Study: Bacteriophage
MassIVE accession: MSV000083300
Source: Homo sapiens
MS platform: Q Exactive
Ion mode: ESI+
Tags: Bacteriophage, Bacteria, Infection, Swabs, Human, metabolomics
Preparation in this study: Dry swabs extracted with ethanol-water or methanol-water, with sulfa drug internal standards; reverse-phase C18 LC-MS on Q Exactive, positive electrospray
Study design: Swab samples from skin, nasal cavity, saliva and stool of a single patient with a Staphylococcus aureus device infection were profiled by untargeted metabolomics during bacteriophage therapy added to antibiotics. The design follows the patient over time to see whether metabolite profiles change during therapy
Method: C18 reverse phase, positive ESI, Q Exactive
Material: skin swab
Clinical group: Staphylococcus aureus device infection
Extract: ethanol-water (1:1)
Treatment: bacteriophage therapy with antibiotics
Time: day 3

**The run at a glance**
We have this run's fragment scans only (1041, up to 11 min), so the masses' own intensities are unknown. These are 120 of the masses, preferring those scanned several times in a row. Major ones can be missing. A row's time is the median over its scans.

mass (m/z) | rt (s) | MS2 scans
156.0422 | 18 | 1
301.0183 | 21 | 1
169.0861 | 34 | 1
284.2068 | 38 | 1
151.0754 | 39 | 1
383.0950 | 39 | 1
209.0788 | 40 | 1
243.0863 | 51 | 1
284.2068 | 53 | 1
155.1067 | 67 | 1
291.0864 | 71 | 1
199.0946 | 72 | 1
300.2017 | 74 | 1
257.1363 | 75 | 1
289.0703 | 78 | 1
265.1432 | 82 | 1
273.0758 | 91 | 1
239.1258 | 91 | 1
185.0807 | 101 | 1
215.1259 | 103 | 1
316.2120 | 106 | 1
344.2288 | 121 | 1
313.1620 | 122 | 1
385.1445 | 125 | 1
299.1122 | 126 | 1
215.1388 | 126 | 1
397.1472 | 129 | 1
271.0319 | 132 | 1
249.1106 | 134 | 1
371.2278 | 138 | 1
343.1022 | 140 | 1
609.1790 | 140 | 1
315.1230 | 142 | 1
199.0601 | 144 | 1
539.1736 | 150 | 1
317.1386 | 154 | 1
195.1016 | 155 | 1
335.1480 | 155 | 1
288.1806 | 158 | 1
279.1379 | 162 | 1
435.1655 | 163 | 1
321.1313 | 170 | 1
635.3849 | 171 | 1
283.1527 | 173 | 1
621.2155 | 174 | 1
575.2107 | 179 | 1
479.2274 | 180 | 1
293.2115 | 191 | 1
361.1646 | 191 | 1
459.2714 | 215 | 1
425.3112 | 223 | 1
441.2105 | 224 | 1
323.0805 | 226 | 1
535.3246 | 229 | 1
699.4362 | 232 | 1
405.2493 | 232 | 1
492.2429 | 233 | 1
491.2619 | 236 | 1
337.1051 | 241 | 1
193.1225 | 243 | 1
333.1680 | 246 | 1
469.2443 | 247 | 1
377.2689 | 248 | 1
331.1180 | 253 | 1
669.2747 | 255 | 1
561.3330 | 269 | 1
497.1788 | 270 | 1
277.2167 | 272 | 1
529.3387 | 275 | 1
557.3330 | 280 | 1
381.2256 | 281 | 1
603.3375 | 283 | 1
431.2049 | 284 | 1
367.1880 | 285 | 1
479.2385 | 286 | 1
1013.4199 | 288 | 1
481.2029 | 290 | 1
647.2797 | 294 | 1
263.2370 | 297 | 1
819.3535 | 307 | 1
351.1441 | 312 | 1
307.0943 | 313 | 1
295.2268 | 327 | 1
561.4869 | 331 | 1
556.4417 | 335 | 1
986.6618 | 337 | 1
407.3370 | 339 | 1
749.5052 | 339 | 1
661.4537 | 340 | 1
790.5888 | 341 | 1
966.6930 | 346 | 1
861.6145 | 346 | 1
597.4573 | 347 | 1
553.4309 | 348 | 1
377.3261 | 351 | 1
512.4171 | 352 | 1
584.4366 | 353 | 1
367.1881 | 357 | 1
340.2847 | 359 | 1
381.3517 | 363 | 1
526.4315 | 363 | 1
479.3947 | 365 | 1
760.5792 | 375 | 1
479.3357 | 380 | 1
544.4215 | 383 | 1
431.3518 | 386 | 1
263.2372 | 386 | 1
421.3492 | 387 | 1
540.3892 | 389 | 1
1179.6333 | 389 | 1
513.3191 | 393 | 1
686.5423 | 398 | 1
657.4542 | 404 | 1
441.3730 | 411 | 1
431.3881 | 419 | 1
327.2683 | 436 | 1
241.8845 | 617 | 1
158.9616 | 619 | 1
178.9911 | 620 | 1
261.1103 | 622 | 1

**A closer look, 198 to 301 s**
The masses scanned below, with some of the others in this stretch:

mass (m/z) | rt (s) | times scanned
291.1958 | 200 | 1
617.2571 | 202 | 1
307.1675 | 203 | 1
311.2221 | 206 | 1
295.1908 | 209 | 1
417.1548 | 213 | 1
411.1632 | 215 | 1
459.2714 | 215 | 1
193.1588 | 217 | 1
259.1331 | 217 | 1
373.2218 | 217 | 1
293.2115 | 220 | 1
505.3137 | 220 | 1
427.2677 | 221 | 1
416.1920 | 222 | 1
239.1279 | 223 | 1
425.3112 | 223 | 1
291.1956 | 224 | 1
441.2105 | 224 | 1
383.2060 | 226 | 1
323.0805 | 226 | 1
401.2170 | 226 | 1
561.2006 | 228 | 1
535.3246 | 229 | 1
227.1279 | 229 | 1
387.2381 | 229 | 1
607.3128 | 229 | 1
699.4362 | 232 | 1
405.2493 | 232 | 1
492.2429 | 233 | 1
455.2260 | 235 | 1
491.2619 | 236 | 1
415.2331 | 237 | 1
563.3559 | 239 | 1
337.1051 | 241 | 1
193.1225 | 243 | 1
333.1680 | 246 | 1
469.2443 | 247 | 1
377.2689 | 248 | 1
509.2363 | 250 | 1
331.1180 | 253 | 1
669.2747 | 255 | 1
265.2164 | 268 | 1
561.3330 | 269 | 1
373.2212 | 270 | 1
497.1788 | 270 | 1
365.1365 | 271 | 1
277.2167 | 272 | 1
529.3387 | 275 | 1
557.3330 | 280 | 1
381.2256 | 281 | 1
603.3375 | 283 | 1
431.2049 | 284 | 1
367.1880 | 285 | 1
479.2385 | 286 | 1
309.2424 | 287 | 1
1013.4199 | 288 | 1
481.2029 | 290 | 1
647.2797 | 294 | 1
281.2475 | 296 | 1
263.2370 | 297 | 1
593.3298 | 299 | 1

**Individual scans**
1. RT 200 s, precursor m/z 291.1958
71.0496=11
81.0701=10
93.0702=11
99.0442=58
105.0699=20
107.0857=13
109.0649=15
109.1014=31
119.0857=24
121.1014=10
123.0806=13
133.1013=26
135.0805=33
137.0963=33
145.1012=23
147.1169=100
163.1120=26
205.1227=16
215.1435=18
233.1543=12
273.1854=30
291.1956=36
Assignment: Likely formula C18H26O3 ([M+H]+, ion C18H27O3+). Estimated probability 0.80.
Peak formulas, by exact mass: m/z 71.0496 C4H7O+ | m/z 81.0701 C6H9+ | m/z 93.0702 C7H9+ | m/z 99.0442 C5H7O2+ | m/z 105.0699 C8H9+ | m/z 107.0857 C8H11+ | m/z 109.0649 C7H9O+ | m/z 109.1014 C8H13+ | m/z 119.0857 C9H11+ | m/z 121.1014 C9H13+ | m/z 123.0806 C8H11O+ | m/z 133.1013 C10H13+ | m/z 135.0805 C9H11O+ | m/z 137.0963 C9H13O+ | m/z 145.1012 C11H13+ | m/z 147.1169 C11H15+ | m/z 163.1120 C11H15O+ | m/z 205.1227 C13H17O2+ loss of C5H10O | m/z 215.1435 C15H19O+ loss of C3H8O2 | m/z 233.1543 C15H21O2+ loss of C3H6O | m/z 273.1854 C18H25O2+ loss of H2O | m/z 291.1956 C18H27O3+ precursor

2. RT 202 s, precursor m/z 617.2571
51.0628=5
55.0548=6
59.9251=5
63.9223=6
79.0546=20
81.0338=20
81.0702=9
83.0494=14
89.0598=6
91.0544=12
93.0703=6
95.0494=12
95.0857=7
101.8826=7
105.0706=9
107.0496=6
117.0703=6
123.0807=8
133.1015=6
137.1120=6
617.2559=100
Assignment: Best ion formula, uncertain: C30H42NaO12+. A better scan would help confirm this. Estimated probability 0.72.
Peak formulas, by exact mass: m/z 55.0548 C4H7+ | m/z 79.0546 C6H7+ | m/z 81.0338 C5H5O+ | m/z 81.0702 C6H9+ | m/z 83.0494 C5H7O+ | m/z 89.0598 C4H9O2+ | m/z 91.0544 C7H7+ | m/z 93.0703 C7H9+ | m/z 95.0494 C6H7O+ | m/z 95.0857 C7H11+ | m/z 105.0706 C8H9+ | m/z 107.0496 C7H7O+ | m/z 117.0703 C9H9+ | m/z 123.0807 C8H11O+ | m/z 133.1015 C10H13+ | m/z 617.2559 C30H42NaO12+ precursor

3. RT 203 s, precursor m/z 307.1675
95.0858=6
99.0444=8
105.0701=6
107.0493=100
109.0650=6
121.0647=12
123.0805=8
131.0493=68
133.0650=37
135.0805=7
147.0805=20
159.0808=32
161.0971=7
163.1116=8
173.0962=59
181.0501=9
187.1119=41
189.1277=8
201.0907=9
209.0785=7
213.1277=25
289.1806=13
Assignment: Small ions: 163.1116 C11H15O+, 135.0805 C9H11O+, 123.0805 C8H11O+, 121.0647 C8H9O+, 109.0650 C7H9O+, 107.0493 C7H7O+, 105.0701 C8H9+, 99.0444 C5H7O2+, 95.0858 C7H11+. Formula: undetermined. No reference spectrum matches.

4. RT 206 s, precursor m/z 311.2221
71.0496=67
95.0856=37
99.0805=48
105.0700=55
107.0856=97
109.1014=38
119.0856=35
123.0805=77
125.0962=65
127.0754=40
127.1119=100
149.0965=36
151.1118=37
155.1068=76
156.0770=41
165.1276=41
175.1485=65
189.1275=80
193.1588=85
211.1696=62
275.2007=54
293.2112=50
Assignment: The ion is C18H31O4+. Estimated probability 1.00.
Peak formulas, by exact mass: m/z 71.0496 C4H7O+ | m/z 95.0856 C7H11+ | m/z 99.0805 C6H11O+ | m/z 105.0700 C8H9+ | m/z 107.0856 C8H11+ | m/z 109.1014 C8H13+ | m/z 119.0856 C9H11+ | m/z 123.0805 C8H11O+ | m/z 125.0962 C8H13O+ | m/z 127.0754 C7H11O2+ | m/z 127.1119 C8H15O+ | m/z 149.0965 C10H13O+ | m/z 151.1118 C10H15O+ | m/z 155.1068 C9H15O2+ | m/z 165.1276 C11H17O+ | m/z 175.1485 C13H19+ | m/z 193.1588 C13H21O+ | m/z 211.1696 C13H23O2+ | m/z 275.2007 C18H27O2+ loss of 2 H2O | m/z 293.2112 C18H29O3+ loss of H2O

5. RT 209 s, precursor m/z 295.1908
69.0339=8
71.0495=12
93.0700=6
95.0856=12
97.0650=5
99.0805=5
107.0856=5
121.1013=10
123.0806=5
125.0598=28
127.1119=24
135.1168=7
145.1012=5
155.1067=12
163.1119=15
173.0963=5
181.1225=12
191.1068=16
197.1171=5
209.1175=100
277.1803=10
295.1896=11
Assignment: Likely formula C17H26O4 ([M+H]+, ion C17H27O4+). Estimated probability 0.87.
Peak formulas, by exact mass: m/z 69.0339 C4H5O+ | m/z 71.0495 C4H7O+ | m/z 93.0700 C7H9+ | m/z 95.0856 C7H11+ | m/z 97.0650 C6H9O+ | m/z 99.0805 C6H11O+ | m/z 107.0856 C8H11+ | m/z 121.1013 C9H13+ | m/z 123.0806 C8H11O+ | m/z 125.0598 C7H9O2+ | m/z 127.1119 C8H15O+ | m/z 135.1168 C10H15+ | m/z 145.1012 C11H13+ | m/z 155.1067 C9H15O2+ | m/z 163.1119 C11H15O+ | m/z 181.1225 C11H17O2+ | m/z 191.1068 C12H15O2+ | m/z 197.1171 C11H17O3+ loss of C6H10O | m/z 209.1175 C12H17O3+ loss of C5H10O | m/z 277.1803 C17H25O3+ loss of H2O | m/z 295.1896 C17H27O4+ precursor

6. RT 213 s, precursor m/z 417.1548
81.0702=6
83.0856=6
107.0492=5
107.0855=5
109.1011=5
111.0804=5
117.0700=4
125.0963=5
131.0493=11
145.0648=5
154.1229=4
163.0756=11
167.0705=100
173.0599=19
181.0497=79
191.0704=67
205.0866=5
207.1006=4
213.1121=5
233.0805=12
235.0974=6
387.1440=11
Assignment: The ion is C22H25O8+. Estimated probability 1.00.
Peak formulas, by exact mass: m/z 81.0702 C6H9+ | m/z 83.0856 C6H11+ | m/z 107.0492 C7H7O+ | m/z 107.0855 C8H11+ | m/z 109.1011 C8H13+ | m/z 111.0804 C7H11O+ | m/z 117.0700 C9H9+ | m/z 125.0963 C8H13O+ | m/z 131.0493 C9H7O+ | m/z 145.0648 C10H9O+ | m/z 163.0756 C10H11O2+ | m/z 167.0705 C9H11O3+ | m/z 173.0599 C11H9O2+ | m/z 181.0497 C9H9O4+ | m/z 191.0704 C11H11O3+ | m/z 205.0866 C12H13O3+ | m/z 213.1121 C11H17O4+ | m/z 233.0805 C13H13O4+ | m/z 235.0974 C13H15O4+ | m/z 387.1440 C21H23O7+ loss of CH2O

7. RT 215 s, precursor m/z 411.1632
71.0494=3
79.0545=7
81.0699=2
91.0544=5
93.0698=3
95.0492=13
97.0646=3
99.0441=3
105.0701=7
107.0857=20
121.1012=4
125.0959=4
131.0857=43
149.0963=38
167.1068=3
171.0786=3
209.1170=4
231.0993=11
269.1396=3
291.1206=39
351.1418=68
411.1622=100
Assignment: Likely formula C18H28O9 ([M+Na]+, ion C18H28NaO9+). Estimated probability 0.95.
Peak formulas, by exact mass: m/z 71.0494 C4H7O+ | m/z 79.0545 C6H7+ | m/z 91.0544 C7H7+ | m/z 93.0698 C7H9+ | m/z 95.0492 C6H7O+ | m/z 97.0646 C6H9O+ | m/z 99.0441 C5H7O2+ | m/z 105.0701 C8H9+ | m/z 107.0857 C8H11+ | m/z 121.1012 C9H13+ | m/z 125.0959 C8H13O+ | m/z 131.0857 C10H11+ | m/z 149.0963 C10H13O+ | m/z 167.1068 C10H15O2+ | m/z 209.1170 C12H17O3+ | m/z 231.0993 C12H16NaO3+ | m/z 291.1206 C14H20NaO5+ | m/z 351.1418 C16H24NaO7+ loss of C2H4O2 | m/z 411.1622 C18H28NaO9+ precursor

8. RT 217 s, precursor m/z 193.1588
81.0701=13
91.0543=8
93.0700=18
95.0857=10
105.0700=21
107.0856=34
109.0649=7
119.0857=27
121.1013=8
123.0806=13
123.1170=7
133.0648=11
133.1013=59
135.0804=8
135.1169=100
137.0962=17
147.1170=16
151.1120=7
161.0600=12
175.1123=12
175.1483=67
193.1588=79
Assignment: Likely formula C13H20O ([M+H]+, ion C13H21O+). Estimated probability 0.78.
Peak formulas, by exact mass: m/z 81.0701 C6H9+ | m/z 91.0543 C7H7+ | m/z 93.0700 C7H9+ | m/z 95.0857 C7H11+ loss of C6H10O | m/z 105.0700 C8H9+ loss of C5H12O | m/z 107.0856 C8H11+ loss of C5H10O | m/z 109.0649 C7H9O+ loss of C6H12 | m/z 119.0857 C9H11+ loss of C4H10O | m/z 121.1013 C9H13+ loss of C4H8O | m/z 123.0806 C8H11O+ loss of C5H10 | m/z 123.1170 C9H15+ loss of C4H6O | m/z 133.1013 C10H13+ loss of C3H8O | m/z 135.0804 C9H11O+ loss of C4H10 | m/z 135.1169 C10H15+ loss of C3H6O | m/z 137.0962 C9H13O+ loss of C4H8 | m/z 147.1170 C11H15+ loss of C2H6O | m/z 151.1120 C10H15O+ loss of C3H6 | m/z 175.1483 C13H19+ loss of H2O | m/z 193.1588 C13H21O+ precursor
Ranked candidates for C13H20O [M+H]+: Ionone, CC(=O)C=CC1C(C)=CCCC1(C)C, p=0.10 | 1-(3-methyl-6-prop-1-en-2-ylcyclohex-2-en-1-yl)propan-2-one, C=C(C)C1CCC(C)=CC1CC(C)=O, p=0.05 | pseudoionone, CC(=O)C=CC=C(C)CCC=C(C)C, p=0.04 | other, p=0.81

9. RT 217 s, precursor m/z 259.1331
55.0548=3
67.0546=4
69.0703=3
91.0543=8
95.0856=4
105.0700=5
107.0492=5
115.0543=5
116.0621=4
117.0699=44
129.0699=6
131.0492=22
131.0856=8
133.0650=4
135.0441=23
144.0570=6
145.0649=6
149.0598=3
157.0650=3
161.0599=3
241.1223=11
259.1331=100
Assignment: The ion is C16H19O3+. Estimated probability 1.00.
Peak formulas, by exact mass: m/z 55.0548 C4H7+ | m/z 67.0546 C5H7+ | m/z 69.0703 C5H9+ | m/z 91.0543 C7H7+ | m/z 95.0856 C7H11+ | m/z 105.0700 C8H9+ | m/z 107.0492 C7H7O+ | m/z 115.0543 C9H7+ | m/z 117.0699 C9H9+ | m/z 129.0699 C10H9+ | m/z 131.0492 C9H7O+ | m/z 131.0856 C10H11+ | m/z 133.0650 C9H9O+ | m/z 135.0441 C8H7O2+ | m/z 144.0570 C10H8O+• | m/z 145.0649 C10H9O+ | m/z 149.0598 C9H9O2+ | m/z 157.0650 C11H9O+ | m/z 161.0599 C10H9O2+ loss of C6H10O | m/z 241.1223 C16H17O2+ loss of H2O | m/z 259.1331 C16H19O3+ precursor

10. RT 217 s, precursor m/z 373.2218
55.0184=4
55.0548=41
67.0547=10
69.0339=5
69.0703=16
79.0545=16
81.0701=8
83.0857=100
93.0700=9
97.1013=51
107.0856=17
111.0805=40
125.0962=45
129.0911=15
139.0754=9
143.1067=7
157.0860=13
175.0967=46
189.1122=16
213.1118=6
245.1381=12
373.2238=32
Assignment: Best ion formula, uncertain: C19H33O7+. Estimated probability 0.88.
Peak formulas, by exact mass: m/z 55.0184 C3H3O+ | m/z 55.0548 C4H7+ | m/z 67.0547 C5H7+ | m/z 69.0339 C4H5O+ | m/z 69.0703 C5H9+ | m/z 79.0545 C6H7+ | m/z 81.0701 C6H9+ | m/z 83.0857 C6H11+ | m/z 93.0700 C7H9+ | m/z 97.1013 C7H13+ | m/z 107.0856 C8H11+ | m/z 111.0805 C7H11O+ | m/z 125.0962 C8H13O+ | m/z 129.0911 C7H13O2+ | m/z 139.0754 C8H11O2+ | m/z 143.1067 C8H15O2+ | m/z 157.0860 C8H13O3+ | m/z 175.0967 C8H15O4+ | m/z 189.1122 C9H17O4+ | m/z 213.1118 C11H17O4+ | m/z 245.1381 C12H21O5+ | m/z 373.2238 C19H33O7+ precursor

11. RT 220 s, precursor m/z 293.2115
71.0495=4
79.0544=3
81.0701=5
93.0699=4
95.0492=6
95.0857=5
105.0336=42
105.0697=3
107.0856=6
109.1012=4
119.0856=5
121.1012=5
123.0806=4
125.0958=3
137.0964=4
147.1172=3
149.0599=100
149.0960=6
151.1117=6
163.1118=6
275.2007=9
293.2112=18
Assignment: The ion is C18H29O3+. Estimated probability 1.00.
Peak formulas, by exact mass: m/z 81.0701 C6H9+ | m/z 93.0699 C7H9+ | m/z 95.0492 C6H7O+ | m/z 95.0857 C7H11+ | m/z 105.0336 C7H5O+ | m/z 107.0856 C8H11+ | m/z 109.1012 C8H13+ | m/z 119.0856 C9H11+ | m/z 121.1012 C9H13+ | m/z 123.0806 C8H11O+ | m/z 137.0964 C9H13O+ | m/z 149.0599 C9H9O2+ | m/z 149.0960 C10H13O+ | m/z 151.1117 C10H15O+ | m/z 163.1118 C11H15O+ | m/z 275.2007 C18H27O2+ loss of H2O | m/z 293.2112 C18H29O3+ precursor

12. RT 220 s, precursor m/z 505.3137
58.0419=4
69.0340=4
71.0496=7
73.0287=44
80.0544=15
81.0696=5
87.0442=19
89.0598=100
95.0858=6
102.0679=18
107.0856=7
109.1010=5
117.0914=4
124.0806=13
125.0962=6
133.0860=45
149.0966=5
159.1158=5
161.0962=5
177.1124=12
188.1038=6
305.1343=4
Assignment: Small ions: 149.0966 C10H13O+, 133.0860 C6H13O3+, 125.0962 C8H13O+, 109.1010 C8H13+, 107.0856 C8H11+, 95.0858 C7H11+, 89.0598 C4H9O2+, 87.0442 C4H7O2+, 73.0287 C3H5O2+, 71.0496 C4H7O+. Possible markers: 133.0860 (polyethylene glycol unit), 89.0598 (polyethylene glycol unit). Formula candidates: C27H46NaO7+, score 0.26. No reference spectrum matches.

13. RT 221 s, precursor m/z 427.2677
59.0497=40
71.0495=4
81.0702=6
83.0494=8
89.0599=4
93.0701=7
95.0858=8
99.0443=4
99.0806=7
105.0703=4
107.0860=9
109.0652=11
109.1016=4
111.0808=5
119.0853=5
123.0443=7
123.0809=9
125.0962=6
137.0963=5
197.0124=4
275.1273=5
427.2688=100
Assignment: Small ions: 137.0963 C9H13O+, 125.0962 C8H13O+, 123.0809 C8H11O+, 123.0443 C7H7O2+, 119.0853 C9H11+, 111.0808 C7H11O+, 109.1016 C8H13+, 109.0652 C7H9O+, 107.0860 C8H11+, 105.0703 C8H9+, 99.0806 C6H11O+, 99.0443 C5H7O2+, 95.0858 C7H11+, 93.0701 C7H9+, 89.0599 C4H9O2+, 83.0494 C5H7O+, 81.0702 C6H9+, 71.0495 C4H7O+, 59.0497 C3H7O+. Formula: undetermined. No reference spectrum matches. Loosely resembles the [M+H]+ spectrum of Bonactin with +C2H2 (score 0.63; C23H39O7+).

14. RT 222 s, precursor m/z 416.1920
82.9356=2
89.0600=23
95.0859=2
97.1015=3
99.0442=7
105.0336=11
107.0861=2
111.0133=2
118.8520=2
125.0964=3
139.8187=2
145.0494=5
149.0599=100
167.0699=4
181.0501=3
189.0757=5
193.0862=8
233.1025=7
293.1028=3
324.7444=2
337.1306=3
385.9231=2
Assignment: Likely formula C19H26O9 ([M+NH4]+, ion C19H30NO9+). Estimated probability 0.97.
Peak formulas, by exact mass: m/z 89.0600 C4H9O2+ | m/z 99.0442 C5H7O2+ | m/z 105.0336 C7H5O+ | m/z 145.0494 C6H9O4+ | m/z 149.0599 C9H9O2+ | m/z 189.0757 C8H13O5+ | m/z 193.0862 C11H13O3+ | m/z 233.1025 C10H17O6+
Ranked candidates for C19H26O9 [M+NH4]+: O=C(CCC(=O)OCCOCCOC(=O)c1ccccc1)OCCOCCO (in silico), p=0.21 | other, p=0.79

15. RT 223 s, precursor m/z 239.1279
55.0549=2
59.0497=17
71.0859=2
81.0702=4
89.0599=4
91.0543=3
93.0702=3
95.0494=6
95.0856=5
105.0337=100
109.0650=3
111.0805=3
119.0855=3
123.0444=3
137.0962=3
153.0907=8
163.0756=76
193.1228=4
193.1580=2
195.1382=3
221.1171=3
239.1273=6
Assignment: Likely formula C13H18O4 ([M+H]+, ion C13H19O4+). Estimated probability 0.96. Class: Benzene and substituted derivatives.
Peak formulas, by exact mass: m/z 59.0497 C3H7O+ | m/z 81.0702 C6H9+ | m/z 89.0599 C4H9O2+ | m/z 95.0494 C6H7O+ | m/z 95.0856 C7H11+ | m/z 105.0337 C7H5O+ | m/z 153.0907 C9H13O2+ loss of C4H6O2 | m/z 163.0756 C10H11O2+ loss of C3H8O2 | m/z 239.1273 C13H19O4+ precursor
Ranked candidates for C13H18O4 [M+H]+: 1-(2-hydroxypropoxy)propan-2-yl benzoate, CC(O)COCC(C)OC(=O)c1ccccc1, p=0.10 | other, p=0.90

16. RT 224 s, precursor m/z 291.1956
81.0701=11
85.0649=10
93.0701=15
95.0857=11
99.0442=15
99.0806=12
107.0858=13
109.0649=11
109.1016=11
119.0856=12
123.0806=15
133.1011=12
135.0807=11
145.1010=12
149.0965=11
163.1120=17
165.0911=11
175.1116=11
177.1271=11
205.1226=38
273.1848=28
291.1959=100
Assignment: The ion is C18H27O3+. Estimated probability 1.00.
Peak formulas, by exact mass: m/z 81.0701 C6H9+ | m/z 85.0649 C5H9O+ | m/z 93.0701 C7H9+ | m/z 95.0857 C7H11+ | m/z 99.0442 C5H7O2+ | m/z 99.0806 C6H11O+ | m/z 107.0858 C8H11+ | m/z 109.0649 C7H9O+ | m/z 109.1016 C8H13+ | m/z 119.0856 C9H11+ | m/z 123.0806 C8H11O+ | m/z 133.1011 C10H13+ | m/z 135.0807 C9H11O+ | m/z 145.1010 C11H13+ | m/z 149.0965 C10H13O+ | m/z 163.1120 C11H15O+ | m/z 165.0911 C10H13O2+ | m/z 175.1116 C12H15O+ | m/z 177.1271 C12H17O+ | m/z 205.1226 C13H17O2+ loss of C5H10O | m/z 273.1848 C18H25O2+ loss of H2O | m/z 291.1959 C18H27O3+ precursor

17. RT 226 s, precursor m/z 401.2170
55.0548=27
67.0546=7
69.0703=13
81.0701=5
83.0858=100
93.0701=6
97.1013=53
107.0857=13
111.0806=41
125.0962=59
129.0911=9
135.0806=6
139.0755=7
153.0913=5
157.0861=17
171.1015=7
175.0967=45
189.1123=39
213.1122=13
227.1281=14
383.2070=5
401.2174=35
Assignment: Best ion formula, uncertain: C20H33O8+. Estimated probability 0.70.
Peak formulas, by exact mass: m/z 55.0548 C4H7+ | m/z 67.0546 C5H7+ | m/z 69.0703 C5H9+ | m/z 81.0701 C6H9+ | m/z 83.0858 C6H11+ | m/z 93.0701 C7H9+ | m/z 97.1013 C7H13+ | m/z 107.0857 C8H11+ | m/z 111.0806 C7H11O+ | m/z 125.0962 C8H13O+ | m/z 129.0911 C7H13O2+ | m/z 135.0806 C9H11O+ | m/z 139.0755 C8H11O2+ | m/z 153.0913 C9H13O2+ | m/z 157.0861 C8H13O3+ | m/z 171.1015 C9H15O3+ | m/z 175.0967 C8H15O4+ | m/z 189.1123 C9H17O4+ | m/z 213.1122 C11H17O4+ | m/z 227.1281 C12H19O4+ | m/z 383.2070 C20H31O7+ loss of H2O | m/z 401.2174 C20H33O8+ precursor

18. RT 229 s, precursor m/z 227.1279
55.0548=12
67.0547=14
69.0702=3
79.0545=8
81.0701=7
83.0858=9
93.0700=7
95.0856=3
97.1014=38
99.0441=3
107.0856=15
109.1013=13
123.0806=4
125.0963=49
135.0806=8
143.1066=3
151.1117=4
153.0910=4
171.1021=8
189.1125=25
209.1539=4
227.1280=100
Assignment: The ion is C12H19O4+. Estimated probability 1.00.
Peak formulas, by exact mass: m/z 55.0548 C4H7+ | m/z 67.0547 C5H7+ | m/z 69.0702 C5H9+ | m/z 79.0545 C6H7+ | m/z 81.0701 C6H9+ | m/z 83.0858 C6H11+ | m/z 93.0700 C7H9+ | m/z 95.0856 C7H11+ | m/z 97.1014 C7H13+ | m/z 99.0441 C5H7O2+ | m/z 107.0856 C8H11+ | m/z 109.1013 C8H13+ | m/z 123.0806 C8H11O+ | m/z 125.0963 C8H13O+ | m/z 135.0806 C9H11O+ loss of C3H8O3 | m/z 143.1066 C8H15O2+ loss of C4H4O2 | m/z 151.1117 C10H15O+ loss of C2H4O3 | m/z 153.0910 C9H13O2+ loss of C3H6O2 | m/z 171.1021 C9H15O3+ loss of C3H4O | m/z 189.1125 C9H17O4+ loss of C3H2 | m/z 227.1280 C12H19O4+ precursor

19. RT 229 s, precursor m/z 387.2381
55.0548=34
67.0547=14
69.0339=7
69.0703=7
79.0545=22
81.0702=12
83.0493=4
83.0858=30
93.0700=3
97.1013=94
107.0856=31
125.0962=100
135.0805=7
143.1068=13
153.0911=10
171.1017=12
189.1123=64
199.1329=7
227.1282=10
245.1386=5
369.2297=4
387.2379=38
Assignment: The ion is C20H35O7+. Estimated probability 1.00.
Peak formulas, by exact mass: m/z 55.0548 C4H7+ | m/z 67.0547 C5H7+ | m/z 69.0339 C4H5O+ | m/z 69.0703 C5H9+ | m/z 79.0545 C6H7+ | m/z 81.0702 C6H9+ | m/z 83.0493 C5H7O+ | m/z 83.0858 C6H11+ | m/z 97.1013 C7H13+ | m/z 107.0856 C8H11+ | m/z 125.0962 C8H13O+ | m/z 135.0805 C9H11O+ | m/z 143.1068 C8H15O2+ | m/z 153.0911 C9H13O2+ | m/z 171.1017 C9H15O3+ | m/z 189.1123 C9H17O4+ | m/z 199.1329 C11H19O3+ | m/z 227.1282 C12H19O4+ | m/z 245.1386 C12H21O5+ | m/z 387.2379 C20H35O7+ precursor

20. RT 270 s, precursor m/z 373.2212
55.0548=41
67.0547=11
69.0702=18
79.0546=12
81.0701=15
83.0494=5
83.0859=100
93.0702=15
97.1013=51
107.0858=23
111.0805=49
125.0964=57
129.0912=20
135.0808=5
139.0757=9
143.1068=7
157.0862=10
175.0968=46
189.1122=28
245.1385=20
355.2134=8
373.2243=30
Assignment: Best ion formula, uncertain: C19H33O7+. Estimated probability 0.88.
Peak formulas, by exact mass: m/z 55.0548 C4H7+ | m/z 67.0547 C5H7+ | m/z 69.0702 C5H9+ | m/z 79.0546 C6H7+ | m/z 81.0701 C6H9+ | m/z 83.0494 C5H7O+ | m/z 83.0859 C6H11+ | m/z 93.0702 C7H9+ | m/z 97.1013 C7H13+ | m/z 107.0858 C8H11+ | m/z 111.0805 C7H11O+ | m/z 125.0964 C8H13O+ | m/z 129.0912 C7H13O2+ | m/z 135.0808 C9H11O+ | m/z 139.0757 C8H11O2+ | m/z 143.1068 C8H15O2+ | m/z 157.0862 C8H13O3+ | m/z 175.0968 C8H15O4+ | m/z 189.1122 C9H17O4+ | m/z 245.1385 C12H21O5+ | m/z 373.2243 C19H33O7+ precursor

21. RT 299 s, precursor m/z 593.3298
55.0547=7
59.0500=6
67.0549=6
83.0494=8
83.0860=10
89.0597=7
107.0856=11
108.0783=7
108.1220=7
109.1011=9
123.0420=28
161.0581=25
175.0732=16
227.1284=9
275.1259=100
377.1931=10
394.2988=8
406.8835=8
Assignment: Likely formula C30H50O10 ([M+Na]+, ion C30H50NaO10+). Another ion of the same compound would help confirm this. Estimated probability 0.81.
Peak formulas, by exact mass: m/z 55.0547 C4H7+ | m/z 59.0500 C3H7O+ | m/z 67.0549 C5H7+ | m/z 83.0494 C5H7O+ | m/z 83.0860 C6H11+ | m/z 89.0597 C4H9O2+ | m/z 107.0856 C8H11+ | m/z 109.1011 C8H13+ | m/z 123.0420 C5H8NaO2+ | m/z 161.0581 C8H10NaO2+ | m/z 175.0732 C9H12NaO2+ | m/z 227.1284 C12H19O4+ | m/z 275.1259 C14H20NaO4+ | m/z 377.1931 C19H30NaO6+

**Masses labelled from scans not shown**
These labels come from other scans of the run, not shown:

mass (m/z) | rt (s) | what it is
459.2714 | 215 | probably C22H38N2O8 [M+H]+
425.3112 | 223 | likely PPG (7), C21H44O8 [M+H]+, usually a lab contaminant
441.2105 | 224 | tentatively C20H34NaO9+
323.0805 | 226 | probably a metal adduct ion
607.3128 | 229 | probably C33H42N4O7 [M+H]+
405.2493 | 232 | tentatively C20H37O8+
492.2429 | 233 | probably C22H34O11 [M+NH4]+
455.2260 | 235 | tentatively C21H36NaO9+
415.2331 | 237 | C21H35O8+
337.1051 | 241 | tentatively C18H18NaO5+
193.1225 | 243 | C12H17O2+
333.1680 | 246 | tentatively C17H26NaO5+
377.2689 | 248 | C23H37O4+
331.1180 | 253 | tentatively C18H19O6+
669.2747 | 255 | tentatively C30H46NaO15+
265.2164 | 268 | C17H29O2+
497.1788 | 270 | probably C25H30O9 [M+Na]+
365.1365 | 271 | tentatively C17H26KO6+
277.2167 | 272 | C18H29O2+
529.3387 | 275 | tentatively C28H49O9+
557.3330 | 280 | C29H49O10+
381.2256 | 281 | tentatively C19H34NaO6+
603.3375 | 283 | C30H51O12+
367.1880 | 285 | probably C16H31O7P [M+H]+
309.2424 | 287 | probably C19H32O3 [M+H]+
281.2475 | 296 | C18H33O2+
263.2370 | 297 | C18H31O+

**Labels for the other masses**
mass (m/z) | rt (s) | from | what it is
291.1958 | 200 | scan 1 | probably C18H26O3 [M+H]+
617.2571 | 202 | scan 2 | tentatively C30H42NaO12+
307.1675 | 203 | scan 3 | unknown
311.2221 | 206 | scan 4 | C18H31O4+
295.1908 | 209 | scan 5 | probably C17H26O4 [M+H]+
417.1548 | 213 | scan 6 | C22H25O8+
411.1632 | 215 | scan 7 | probably C18H28O9 [M+Na]+
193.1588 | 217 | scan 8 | probably C13H20O [M+H]+
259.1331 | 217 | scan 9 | C16H19O3+
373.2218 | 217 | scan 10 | tentatively C19H33O7+
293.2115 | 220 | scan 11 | C18H29O3+
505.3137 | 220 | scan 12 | unknown
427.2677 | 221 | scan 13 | unknown
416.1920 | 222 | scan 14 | probably C19H26O9 [M+NH4]+
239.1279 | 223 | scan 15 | probably C13H18O4 [M+H]+
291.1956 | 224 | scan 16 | C18H27O3+
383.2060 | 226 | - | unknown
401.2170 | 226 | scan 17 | tentatively C20H33O8+
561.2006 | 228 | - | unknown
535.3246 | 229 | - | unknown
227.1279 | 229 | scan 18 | C12H19O4+
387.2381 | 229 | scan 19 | C20H35O7+
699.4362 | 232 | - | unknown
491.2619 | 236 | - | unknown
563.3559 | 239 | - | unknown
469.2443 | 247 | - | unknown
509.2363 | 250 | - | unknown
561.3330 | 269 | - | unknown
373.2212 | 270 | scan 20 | tentatively C19H33O7+
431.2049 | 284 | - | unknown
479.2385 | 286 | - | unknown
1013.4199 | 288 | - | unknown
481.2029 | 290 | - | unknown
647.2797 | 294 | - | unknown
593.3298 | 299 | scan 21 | probably C30H50O10 [M+Na]+